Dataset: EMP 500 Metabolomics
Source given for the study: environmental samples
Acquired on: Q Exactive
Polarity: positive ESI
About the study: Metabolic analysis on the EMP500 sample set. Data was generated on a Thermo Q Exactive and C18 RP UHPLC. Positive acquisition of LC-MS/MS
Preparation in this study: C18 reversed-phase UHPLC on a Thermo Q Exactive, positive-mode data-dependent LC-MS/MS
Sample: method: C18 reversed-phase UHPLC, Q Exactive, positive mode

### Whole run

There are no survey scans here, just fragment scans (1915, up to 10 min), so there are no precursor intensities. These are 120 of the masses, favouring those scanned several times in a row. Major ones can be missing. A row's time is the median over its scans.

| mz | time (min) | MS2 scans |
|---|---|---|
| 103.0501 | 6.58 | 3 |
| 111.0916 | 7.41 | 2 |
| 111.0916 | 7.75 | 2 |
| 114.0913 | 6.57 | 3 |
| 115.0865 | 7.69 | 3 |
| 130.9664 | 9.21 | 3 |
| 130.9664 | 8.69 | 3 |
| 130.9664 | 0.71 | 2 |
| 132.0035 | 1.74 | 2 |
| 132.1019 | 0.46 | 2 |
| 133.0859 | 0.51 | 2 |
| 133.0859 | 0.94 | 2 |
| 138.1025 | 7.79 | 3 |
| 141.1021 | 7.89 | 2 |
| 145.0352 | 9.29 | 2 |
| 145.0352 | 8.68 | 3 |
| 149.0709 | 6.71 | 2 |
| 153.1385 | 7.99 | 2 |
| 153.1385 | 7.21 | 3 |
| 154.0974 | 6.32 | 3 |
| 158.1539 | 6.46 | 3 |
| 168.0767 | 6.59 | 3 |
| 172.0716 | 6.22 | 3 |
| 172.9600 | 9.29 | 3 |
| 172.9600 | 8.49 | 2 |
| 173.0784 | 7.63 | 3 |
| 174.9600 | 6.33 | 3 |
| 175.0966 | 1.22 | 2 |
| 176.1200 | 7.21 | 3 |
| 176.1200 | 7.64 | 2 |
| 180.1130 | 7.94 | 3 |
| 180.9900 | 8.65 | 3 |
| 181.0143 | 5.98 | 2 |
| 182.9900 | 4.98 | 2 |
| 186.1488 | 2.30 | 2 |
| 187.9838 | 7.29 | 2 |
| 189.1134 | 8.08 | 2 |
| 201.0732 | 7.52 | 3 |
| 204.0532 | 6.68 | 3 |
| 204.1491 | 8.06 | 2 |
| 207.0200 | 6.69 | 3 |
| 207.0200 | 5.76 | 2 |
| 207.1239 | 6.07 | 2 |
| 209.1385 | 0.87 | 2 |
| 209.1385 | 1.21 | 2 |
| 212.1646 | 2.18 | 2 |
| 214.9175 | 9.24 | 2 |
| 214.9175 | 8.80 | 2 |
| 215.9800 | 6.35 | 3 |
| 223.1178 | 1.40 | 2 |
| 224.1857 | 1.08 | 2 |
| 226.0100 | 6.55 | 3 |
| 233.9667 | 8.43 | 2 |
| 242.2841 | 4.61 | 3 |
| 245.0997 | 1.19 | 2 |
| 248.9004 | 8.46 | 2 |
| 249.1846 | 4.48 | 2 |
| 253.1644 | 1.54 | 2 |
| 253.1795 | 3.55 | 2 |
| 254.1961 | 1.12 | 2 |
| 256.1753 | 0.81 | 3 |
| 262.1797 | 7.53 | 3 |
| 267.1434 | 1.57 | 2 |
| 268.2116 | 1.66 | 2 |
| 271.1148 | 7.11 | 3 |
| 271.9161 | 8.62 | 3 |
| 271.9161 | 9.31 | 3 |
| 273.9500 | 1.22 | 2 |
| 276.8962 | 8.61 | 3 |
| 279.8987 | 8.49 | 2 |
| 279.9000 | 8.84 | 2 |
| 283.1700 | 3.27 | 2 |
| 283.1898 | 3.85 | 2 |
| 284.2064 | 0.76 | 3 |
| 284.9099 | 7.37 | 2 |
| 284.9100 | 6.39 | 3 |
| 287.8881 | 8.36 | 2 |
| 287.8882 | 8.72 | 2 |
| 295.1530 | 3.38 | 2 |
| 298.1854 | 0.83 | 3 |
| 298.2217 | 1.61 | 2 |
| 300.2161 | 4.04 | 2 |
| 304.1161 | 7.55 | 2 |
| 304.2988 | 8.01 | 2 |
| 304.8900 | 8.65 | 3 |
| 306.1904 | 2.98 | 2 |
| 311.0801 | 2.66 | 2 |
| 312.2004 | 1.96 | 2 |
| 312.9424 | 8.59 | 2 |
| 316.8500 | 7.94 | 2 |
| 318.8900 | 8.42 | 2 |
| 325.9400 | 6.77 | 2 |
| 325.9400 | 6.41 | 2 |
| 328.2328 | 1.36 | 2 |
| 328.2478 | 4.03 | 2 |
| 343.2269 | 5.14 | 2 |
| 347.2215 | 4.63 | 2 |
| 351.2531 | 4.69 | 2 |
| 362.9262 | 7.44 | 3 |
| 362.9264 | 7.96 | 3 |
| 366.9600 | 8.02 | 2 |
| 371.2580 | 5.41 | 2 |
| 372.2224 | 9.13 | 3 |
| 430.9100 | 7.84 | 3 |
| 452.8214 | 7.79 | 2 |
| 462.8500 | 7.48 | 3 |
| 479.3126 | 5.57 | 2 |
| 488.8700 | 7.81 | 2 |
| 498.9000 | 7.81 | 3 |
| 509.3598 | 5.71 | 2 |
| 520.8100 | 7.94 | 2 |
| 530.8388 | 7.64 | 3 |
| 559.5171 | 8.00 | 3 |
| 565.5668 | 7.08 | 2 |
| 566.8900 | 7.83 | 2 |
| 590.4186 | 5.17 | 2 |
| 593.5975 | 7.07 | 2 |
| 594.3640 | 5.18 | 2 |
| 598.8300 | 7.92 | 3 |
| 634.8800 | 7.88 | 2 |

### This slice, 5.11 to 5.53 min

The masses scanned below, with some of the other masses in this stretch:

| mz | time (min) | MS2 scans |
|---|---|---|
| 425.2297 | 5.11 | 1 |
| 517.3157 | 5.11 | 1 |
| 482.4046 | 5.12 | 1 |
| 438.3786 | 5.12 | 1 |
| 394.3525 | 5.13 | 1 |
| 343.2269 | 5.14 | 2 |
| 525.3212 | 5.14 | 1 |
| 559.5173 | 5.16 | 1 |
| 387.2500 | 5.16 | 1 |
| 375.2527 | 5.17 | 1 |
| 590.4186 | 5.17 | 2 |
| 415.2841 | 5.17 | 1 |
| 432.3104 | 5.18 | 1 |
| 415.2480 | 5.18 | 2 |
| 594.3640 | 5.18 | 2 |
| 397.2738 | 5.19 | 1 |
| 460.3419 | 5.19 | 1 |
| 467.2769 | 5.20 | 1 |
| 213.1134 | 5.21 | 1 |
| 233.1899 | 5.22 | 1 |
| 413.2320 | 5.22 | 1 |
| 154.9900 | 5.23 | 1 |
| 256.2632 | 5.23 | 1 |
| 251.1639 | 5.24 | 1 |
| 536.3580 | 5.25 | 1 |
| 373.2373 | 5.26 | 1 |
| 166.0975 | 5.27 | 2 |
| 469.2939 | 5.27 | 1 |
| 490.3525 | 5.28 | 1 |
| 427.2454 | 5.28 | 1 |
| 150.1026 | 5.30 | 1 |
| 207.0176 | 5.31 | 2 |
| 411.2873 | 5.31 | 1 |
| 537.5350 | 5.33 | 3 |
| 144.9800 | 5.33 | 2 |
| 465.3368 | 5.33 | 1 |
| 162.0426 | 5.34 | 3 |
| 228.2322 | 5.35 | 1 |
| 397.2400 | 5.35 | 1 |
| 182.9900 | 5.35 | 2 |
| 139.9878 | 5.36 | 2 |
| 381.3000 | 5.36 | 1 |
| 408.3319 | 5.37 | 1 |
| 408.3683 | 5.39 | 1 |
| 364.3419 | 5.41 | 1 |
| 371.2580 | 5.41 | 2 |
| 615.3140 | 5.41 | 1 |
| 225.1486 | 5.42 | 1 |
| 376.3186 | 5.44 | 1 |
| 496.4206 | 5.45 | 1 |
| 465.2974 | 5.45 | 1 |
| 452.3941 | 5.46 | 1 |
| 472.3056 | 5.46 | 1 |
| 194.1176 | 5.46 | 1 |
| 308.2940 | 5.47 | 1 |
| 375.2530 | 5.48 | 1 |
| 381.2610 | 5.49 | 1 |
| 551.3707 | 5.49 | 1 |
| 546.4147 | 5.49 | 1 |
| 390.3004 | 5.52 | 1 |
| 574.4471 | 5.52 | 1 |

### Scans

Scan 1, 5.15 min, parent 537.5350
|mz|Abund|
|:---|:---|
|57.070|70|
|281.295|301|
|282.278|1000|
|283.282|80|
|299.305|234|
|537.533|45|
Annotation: Tentatively N-[2-(hexadecanoylamino)ethyl]hexadecanamide, CCCCCCCCCCCCCCCC(=O)NCCNC(=O)CCCCCCCCCCCCCCC or a related isomer (C34H68N2O2, [M+H]+). Likely class: Fatty Acyls.
Peak assignments:
- 57.070 C4H9+
- 281.295 C18H37N2+
- 282.278 C18H36NO+
- 299.305 C18H39N2O+
- 537.533 C34H69N2O2+ (precursor)

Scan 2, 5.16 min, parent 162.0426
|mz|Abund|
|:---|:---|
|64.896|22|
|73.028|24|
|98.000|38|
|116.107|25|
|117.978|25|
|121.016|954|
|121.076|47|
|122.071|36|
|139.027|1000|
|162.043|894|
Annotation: Reads as calcium adduct ion (CaC2H10N4O2+).

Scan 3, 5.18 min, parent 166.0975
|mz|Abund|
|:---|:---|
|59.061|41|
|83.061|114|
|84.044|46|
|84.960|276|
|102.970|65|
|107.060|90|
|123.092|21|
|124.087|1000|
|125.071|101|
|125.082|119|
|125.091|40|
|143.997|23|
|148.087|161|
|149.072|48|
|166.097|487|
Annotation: The ion is C8H12N3O+.
Peak assignments:
- 59.061 C2H7N2+ (C6H5NO lost)
- 83.061 C4H7N2+ (C4H5NO lost)
- 84.044 C4H6NO+ (C4H6N2 lost)
- 107.060 C6H7N2+ (C2H5NO lost)
- 124.087 C6H10N3+ (C2H2O lost)
- 125.071 C6H9N2O+ (C2H3N lost)
- 148.087 C8H10N3+ (H2O lost)
- 149.072 C8H9N2O+ (NH3 lost)
- 166.097 C8H12N3O+ (precursor)

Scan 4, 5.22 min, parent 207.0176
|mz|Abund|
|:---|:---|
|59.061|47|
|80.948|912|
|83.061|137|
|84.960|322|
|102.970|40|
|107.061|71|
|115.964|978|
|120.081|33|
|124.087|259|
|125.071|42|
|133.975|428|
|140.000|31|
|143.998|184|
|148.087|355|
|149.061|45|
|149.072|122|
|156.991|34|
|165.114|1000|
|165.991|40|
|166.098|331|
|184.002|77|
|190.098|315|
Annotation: Fragments with one fitting formula: 83.061 C4H7N2+.

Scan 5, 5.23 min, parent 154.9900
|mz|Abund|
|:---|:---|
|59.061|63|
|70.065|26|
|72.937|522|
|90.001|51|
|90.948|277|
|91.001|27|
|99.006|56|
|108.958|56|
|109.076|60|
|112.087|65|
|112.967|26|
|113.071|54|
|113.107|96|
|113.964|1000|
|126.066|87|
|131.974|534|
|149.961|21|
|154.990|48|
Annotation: Likely inorganic or metal-containing ion.

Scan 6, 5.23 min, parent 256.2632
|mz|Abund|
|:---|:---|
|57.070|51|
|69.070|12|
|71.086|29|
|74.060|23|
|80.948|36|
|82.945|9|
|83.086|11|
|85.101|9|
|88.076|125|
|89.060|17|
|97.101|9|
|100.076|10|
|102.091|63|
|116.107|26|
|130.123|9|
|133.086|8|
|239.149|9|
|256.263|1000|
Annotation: [M+H]+ of C16H33NO; probably Palmitamide, CCCCCCCCCCCCCCCC(N)=O or a near isomer. Likely class: Fatty Acyls.
Peak assignments:
- 57.070 C4H9+ (C12H25NO lost)
- 69.070 C5H9+ (C11H25NO lost)
- 71.086 C5H11+ (C11H23NO lost)
- 74.060 C3H8NO+ (C13H26 lost)
- 83.086 C6H11+ (C10H23NO lost)
- 85.101 C6H13+ (C10H21NO lost)
- 88.076 C4H10NO+ (C12H24 lost)
- 97.101 C7H13+ (C9H21NO lost)
- 100.076 C5H10NO+ (C11H24 lost)
- 102.091 C5H12NO+ (C11H22 lost)
- 116.107 C6H14NO+ (C10H20 lost)
- 130.123 C7H16NO+ (C9H18 lost)
- 256.263 C16H34NO+ (precursor)

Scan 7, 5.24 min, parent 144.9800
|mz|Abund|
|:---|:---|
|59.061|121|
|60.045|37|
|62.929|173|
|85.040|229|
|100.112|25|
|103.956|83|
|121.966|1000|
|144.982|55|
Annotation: Likely inorganic or metal-containing ion. A better scan would help confirm this.

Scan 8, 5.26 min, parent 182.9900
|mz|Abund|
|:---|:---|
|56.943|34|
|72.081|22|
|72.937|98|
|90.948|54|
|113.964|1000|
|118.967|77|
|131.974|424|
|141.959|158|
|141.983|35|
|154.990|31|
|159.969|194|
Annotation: Likely inorganic or metal-containing ion.

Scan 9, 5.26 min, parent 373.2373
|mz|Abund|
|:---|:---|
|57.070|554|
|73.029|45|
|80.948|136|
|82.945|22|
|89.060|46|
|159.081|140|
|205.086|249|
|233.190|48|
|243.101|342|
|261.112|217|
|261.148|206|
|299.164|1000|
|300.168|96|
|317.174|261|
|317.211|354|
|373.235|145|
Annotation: Likely formula C23H32O4 ([M+H]+, ion C23H33O4+).
Peak assignments:
- 57.070 C4H9+
- 73.029 C3H5O2+
- 159.081 C11H11O+
- 205.086 C12H13O3+ (C11H20O lost)
- 233.190 C16H25O+ (C7H8O3 lost)
- 243.101 C15H15O3+ (C8H18O lost)
- 261.112 C15H17O4+ (C8H16 lost)
- 261.148 C16H21O3+ (C7H12O lost)
- 299.164 C19H23O3+ (C4H10O lost)
- 317.174 C19H25O4+ (C4H8 lost)
- 317.211 C20H29O3+ (C3H4O lost)
- 373.235 C23H33O4+ (precursor)

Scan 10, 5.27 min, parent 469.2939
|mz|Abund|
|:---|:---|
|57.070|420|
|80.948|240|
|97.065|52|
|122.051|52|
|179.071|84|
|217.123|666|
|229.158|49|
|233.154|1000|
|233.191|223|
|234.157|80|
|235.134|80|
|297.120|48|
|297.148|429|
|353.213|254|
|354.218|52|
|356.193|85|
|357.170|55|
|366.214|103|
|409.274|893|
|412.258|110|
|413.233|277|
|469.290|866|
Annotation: Mass differences fit C4H8 to 413.233, C2H4O2 to 409.274. Fragments with one fitting formula: 97.065 C6H9O+, 57.070 C4H9+.

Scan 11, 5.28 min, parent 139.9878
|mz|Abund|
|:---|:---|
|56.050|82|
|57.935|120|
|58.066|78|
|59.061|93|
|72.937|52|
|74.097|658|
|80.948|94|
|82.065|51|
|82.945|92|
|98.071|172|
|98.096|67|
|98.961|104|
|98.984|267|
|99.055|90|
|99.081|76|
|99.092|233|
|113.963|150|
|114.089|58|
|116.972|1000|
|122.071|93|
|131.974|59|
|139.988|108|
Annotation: Likely inorganic or metal-containing ion. A better scan would help confirm this.

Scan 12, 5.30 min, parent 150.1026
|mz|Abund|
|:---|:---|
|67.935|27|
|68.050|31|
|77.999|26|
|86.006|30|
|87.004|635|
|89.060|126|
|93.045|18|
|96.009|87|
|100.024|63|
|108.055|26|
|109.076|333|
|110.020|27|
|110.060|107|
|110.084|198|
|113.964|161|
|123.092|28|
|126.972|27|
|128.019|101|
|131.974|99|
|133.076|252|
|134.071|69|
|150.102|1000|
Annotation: The ion is C8H12N3+. A better scan would help confirm this.

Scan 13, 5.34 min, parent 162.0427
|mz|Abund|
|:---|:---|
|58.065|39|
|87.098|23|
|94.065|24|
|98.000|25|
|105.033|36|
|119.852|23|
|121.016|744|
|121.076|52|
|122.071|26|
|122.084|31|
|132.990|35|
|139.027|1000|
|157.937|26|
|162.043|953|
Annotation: Reads as calcium adduct ion (CaC2H10N4O2+).

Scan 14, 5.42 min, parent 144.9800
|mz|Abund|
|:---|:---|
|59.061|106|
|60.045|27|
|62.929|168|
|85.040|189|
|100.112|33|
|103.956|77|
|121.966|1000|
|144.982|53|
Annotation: Likely inorganic or metal-containing ion. A better scan would help confirm this.

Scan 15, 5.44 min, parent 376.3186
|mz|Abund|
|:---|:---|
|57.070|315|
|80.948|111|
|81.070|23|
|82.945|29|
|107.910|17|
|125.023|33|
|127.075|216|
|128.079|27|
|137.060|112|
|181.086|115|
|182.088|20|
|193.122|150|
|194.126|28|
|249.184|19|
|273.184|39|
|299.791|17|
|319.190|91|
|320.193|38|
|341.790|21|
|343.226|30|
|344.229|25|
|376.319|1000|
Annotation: The ion is C22H43NNaO2+. Another ion of the same compound would help confirm this.

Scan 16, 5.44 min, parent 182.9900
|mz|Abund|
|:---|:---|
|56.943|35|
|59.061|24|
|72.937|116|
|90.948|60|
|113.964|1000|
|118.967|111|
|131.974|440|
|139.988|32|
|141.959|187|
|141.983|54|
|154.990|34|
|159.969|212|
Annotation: Likely inorganic or metal-containing ion.

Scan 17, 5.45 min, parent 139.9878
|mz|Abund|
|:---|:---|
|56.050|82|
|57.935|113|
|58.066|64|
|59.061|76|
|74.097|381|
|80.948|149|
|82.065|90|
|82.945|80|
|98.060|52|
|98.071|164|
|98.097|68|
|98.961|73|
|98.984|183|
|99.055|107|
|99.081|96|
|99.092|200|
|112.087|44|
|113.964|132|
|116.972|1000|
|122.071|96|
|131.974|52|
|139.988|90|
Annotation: Likely inorganic or metal-containing ion. A better scan would help confirm this.

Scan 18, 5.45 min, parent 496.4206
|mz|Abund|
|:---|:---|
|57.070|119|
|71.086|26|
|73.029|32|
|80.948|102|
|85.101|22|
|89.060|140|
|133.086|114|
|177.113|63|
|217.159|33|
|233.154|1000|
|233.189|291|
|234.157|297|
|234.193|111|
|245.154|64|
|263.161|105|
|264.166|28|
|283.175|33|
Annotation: Likely formula C26H54O7 ([M+NH4]+, ion C26H58NO7+). A better scan would help confirm this.
Peak assignments:
- 57.070 C4H9+
- 233.154 C15H21O2+
- 233.189 C16H25O+

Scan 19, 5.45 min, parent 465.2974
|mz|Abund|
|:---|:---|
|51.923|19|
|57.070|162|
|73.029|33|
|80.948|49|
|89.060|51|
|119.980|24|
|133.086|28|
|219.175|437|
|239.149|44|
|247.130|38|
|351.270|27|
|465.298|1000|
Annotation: Best ion formula, uncertain: C28H42NaO4+.
Peak assignments:
- 57.070 C4H9+
- 73.029 C3H5O2+
- 219.175 C15H23O+
- 247.130 C13H20NaO3+
- 465.298 C28H42NaO4+ (precursor)

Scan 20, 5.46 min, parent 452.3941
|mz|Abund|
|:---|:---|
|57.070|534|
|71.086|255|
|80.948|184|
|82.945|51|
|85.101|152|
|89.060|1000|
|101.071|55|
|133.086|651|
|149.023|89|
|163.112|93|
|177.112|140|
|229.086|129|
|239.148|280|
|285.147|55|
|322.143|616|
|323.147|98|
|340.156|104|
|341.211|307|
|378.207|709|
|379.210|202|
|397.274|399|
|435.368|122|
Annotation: Best ion formula, uncertain: C24H54NO6+.
Peak assignments:
- 57.070 C4H9+
- 71.086 C5H11+
- 85.101 C6H13+
- 163.112 C11H15O+
- 239.148 C10H23O6+
- 435.368 C24H51O6+ (NH3 lost)
Ranked candidates for C24H50O6 [M+NH4]+:
- CCCCCCCCCCCCCCOCCOCCOCCOCCOCCO (0.38)
- not listed (0.62)

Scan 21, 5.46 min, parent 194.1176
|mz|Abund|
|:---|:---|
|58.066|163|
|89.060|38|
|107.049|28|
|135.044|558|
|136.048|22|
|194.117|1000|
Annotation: Likely formula C11H16NO2 ([M]+, ion C11H16NO2+).
Peak assignments:
- 58.066 C3H8N+ (C8H8O2 lost)
- 107.049 C7H7O+ (C4H9NO lost)
- 135.044 C8H7O2+ (C3H9N lost)
- 194.117 C11H16NO2+ (precursor)
Ranked candidates for C11H16NO2 [M]+:
- (4-carboxyphenyl)methyl-trimethylazanium, C[N+](C)(C)Cc1ccc(C(=O)O)cc1 (0.57)
- (3-carboxyphenyl)methyl-trimethylazanium, C[N+](C)(C)Cc1cccc(C(=O)O)c1 (0.06)
- not listed (0.37)

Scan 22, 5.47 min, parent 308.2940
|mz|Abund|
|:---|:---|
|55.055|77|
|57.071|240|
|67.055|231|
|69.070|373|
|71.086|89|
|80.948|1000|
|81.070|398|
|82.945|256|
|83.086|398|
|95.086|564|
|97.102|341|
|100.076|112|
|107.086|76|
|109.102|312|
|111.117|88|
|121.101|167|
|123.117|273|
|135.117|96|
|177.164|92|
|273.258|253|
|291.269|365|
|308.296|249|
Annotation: The ion is C20H38NO+. A better scan would help confirm this.
Peak assignments:
- 55.055 C4H7+
- 57.071 C4H9+
- 67.055 C5H7+
- 69.070 C5H9+
- 71.086 C5H11+
- 81.070 C6H9+
- 83.086 C6H11+
- 95.086 C7H11+
- 97.102 C7H13+
- 100.076 C5H10NO+
- 107.086 C8H11+
- 109.102 C8H13+ (C12H25NO lost)
- 111.117 C8H15+ (C12H23NO lost)
- 121.101 C9H13+ (C11H25NO lost)
- 123.117 C9H15+ (C11H23NO lost)
- 135.117 C10H15+ (C10H23NO lost)
- 177.164 C13H21+ (C7H17NO lost)
- 273.258 C20H33+ (H2O + NH3 lost)
- 291.269 C20H35O+ (NH3 lost)
- 308.296 C20H38NO+ (precursor)

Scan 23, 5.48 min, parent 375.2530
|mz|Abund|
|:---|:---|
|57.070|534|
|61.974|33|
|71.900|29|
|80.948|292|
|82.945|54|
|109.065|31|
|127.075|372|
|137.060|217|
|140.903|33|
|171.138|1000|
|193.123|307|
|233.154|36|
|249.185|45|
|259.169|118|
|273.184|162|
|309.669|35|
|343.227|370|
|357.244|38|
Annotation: Best ion formula, uncertain: C23H35O4+.
Peak assignments:
- 57.070 C4H9+
- 127.075 C7H11O2+
- 137.060 C8H9O2+
- 171.138 C10H19O2+
- 193.123 C12H17O2+ (C11H18O2 lost)
- 249.185 C16H25O2+ (C7H10O2 lost)
- 259.169 C17H23O2+ (C6H12O2 lost)
- 273.184 C18H25O2+ (C5H10O2 lost)
- 343.227 C22H31O3+ (CH4O lost)

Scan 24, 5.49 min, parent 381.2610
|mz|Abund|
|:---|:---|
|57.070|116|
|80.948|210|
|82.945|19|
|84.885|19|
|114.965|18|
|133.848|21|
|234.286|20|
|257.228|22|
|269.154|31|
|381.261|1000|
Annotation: Best ion formula, uncertain: C20H38NaO5+. Another ion of the same compound would help confirm this.

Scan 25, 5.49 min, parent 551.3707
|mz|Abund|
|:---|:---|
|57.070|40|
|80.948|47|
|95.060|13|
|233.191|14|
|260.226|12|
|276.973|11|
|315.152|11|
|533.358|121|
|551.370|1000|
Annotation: Likely formula C33H52O5 ([M+Na]+, ion C33H52NaO5+). Another ion of the same compound would help confirm this.
Peak assignments:
- 57.070 C4H9+
- 233.191 C16H25O+
- 533.358 C33H50NaO4+ (H2O lost)
- 551.370 C33H52NaO5+ (precursor)

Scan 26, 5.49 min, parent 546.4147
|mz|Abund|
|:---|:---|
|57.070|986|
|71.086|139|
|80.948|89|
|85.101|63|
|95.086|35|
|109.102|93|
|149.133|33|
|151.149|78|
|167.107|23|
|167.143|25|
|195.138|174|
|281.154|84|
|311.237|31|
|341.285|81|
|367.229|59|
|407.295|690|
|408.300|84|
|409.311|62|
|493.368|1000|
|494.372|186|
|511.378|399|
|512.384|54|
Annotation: Elutes with scan 25, and together they fit one molecule, C33H52O5, as [M+Na]+ there and [M+NH4]+ here. So this ion is probably C33H56NO5+.
Peak assignments:
- 57.070 C4H9+
- 71.086 C5H11+
- 85.101 C6H13+
- 109.102 C8H13+
- 151.149 C11H19+
- 195.138 C12H19O2+
- 281.154 C19H21O2+
- 341.285 C24H37O+
- 493.368 C33H49O3+ (2 H2O + NH3 lost)
- 511.378 C33H51O4+ (H2O + NH3 lost)

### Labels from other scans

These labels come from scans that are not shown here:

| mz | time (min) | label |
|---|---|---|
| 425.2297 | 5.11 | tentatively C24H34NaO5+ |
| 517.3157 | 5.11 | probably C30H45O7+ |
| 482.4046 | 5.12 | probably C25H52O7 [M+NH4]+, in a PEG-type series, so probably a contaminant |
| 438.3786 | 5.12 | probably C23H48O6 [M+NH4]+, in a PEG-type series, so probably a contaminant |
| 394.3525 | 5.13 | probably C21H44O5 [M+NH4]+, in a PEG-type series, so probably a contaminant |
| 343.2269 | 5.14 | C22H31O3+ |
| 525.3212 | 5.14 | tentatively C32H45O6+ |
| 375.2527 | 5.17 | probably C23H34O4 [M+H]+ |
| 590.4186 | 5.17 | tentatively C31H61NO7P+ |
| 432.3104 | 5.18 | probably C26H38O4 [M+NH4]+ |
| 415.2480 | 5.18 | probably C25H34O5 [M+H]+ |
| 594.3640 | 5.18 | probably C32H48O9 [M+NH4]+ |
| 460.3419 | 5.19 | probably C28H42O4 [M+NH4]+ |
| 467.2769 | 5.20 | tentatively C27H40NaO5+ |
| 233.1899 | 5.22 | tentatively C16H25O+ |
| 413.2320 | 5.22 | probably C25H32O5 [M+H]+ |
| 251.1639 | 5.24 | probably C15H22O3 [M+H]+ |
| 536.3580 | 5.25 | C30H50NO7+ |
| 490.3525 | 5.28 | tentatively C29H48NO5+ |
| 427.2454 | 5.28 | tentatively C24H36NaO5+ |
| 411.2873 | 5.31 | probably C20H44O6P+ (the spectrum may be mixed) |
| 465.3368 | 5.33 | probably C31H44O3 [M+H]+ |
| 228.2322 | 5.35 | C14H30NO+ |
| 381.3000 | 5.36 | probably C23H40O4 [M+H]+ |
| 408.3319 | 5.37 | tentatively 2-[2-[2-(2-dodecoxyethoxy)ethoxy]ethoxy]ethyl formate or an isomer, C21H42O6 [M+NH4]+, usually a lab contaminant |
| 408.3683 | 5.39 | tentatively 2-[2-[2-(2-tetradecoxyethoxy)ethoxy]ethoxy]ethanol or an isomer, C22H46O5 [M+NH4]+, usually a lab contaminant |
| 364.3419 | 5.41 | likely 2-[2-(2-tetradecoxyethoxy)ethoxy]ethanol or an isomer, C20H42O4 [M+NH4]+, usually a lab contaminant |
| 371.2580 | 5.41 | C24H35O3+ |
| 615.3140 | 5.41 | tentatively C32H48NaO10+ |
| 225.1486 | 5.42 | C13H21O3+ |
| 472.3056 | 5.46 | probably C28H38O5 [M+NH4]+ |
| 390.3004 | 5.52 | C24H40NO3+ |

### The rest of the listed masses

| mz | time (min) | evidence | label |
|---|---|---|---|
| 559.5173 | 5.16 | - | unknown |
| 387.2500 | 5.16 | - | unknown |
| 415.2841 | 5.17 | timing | probably [M+H]+ of the molecule that gives 432.3104 (C26H38O4) |
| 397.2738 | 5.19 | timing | probably [M+H-H2O]+ of the molecule that gives 432.3104 (C26H38O4) |
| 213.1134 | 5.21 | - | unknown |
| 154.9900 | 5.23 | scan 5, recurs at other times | probably an inorganic or metal-containing ion (perhaps background, or a peak's tail) |
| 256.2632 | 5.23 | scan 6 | likely Palmitamide or an isomer, C16H33NO [M+H]+, usually a lab contaminant |
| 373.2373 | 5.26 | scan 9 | probably C23H32O4 [M+H]+ |
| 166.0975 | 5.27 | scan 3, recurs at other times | C8H12N3O+ (perhaps background, or a peak's tail) |
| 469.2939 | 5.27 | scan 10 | unknown |
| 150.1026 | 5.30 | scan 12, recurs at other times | probably C8H12N3+ (perhaps background, or a peak's tail) |
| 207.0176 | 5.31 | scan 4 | unknown |
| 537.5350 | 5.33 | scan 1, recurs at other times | tentatively N-[2-(hexadecanoylamino)ethyl]hexadecanamide or an isomer, C34H68N2O2 [M+H]+, usually a lab contaminant (perhaps background, or a peak's tail) |
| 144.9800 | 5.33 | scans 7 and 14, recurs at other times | probably an inorganic or metal-containing ion (perhaps background, or a peak's tail) |
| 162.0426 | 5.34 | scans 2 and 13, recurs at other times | probably a calcium adduct ion (perhaps background, or a peak's tail) |
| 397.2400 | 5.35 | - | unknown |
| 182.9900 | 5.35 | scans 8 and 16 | probably an inorganic or metal-containing ion |
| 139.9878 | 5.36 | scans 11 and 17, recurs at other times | probably an inorganic or metal-containing ion (perhaps background, or a peak's tail) |
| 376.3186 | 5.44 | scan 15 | probably C22H43NNaO2+ |
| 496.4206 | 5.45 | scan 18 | probably C26H54O7 [M+NH4]+ |
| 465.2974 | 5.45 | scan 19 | tentatively C28H42NaO4+ |
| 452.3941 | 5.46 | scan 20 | tentatively C24H54NO6+ |
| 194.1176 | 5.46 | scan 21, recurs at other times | probably C11H16NO2 [M]+ (perhaps background, or a peak's tail) |
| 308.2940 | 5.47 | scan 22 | probably C20H38NO+ |
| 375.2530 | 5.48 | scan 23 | tentatively C23H35O4+ |
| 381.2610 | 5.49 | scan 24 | tentatively C20H38NaO5+ |
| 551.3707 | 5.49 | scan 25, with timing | probably [M+Na]+ of the molecule that gives 546.4147 (C33H52O5) |
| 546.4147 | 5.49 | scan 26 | probably C33H52O5 [M+NH4]+ |
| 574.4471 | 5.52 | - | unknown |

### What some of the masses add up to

- At 5.18 min, 3 masses probably come from one molecule, C26H38O4: 432.3104 [M+NH4]+, 415.2841 [M+H]+ and 397.2738 [M+H-H2O]+.
- At 5.49 min, 2 masses probably come from one molecule, C33H52O5: 546.4147 [M+NH4]+ and 551.3707 [M+Na]+.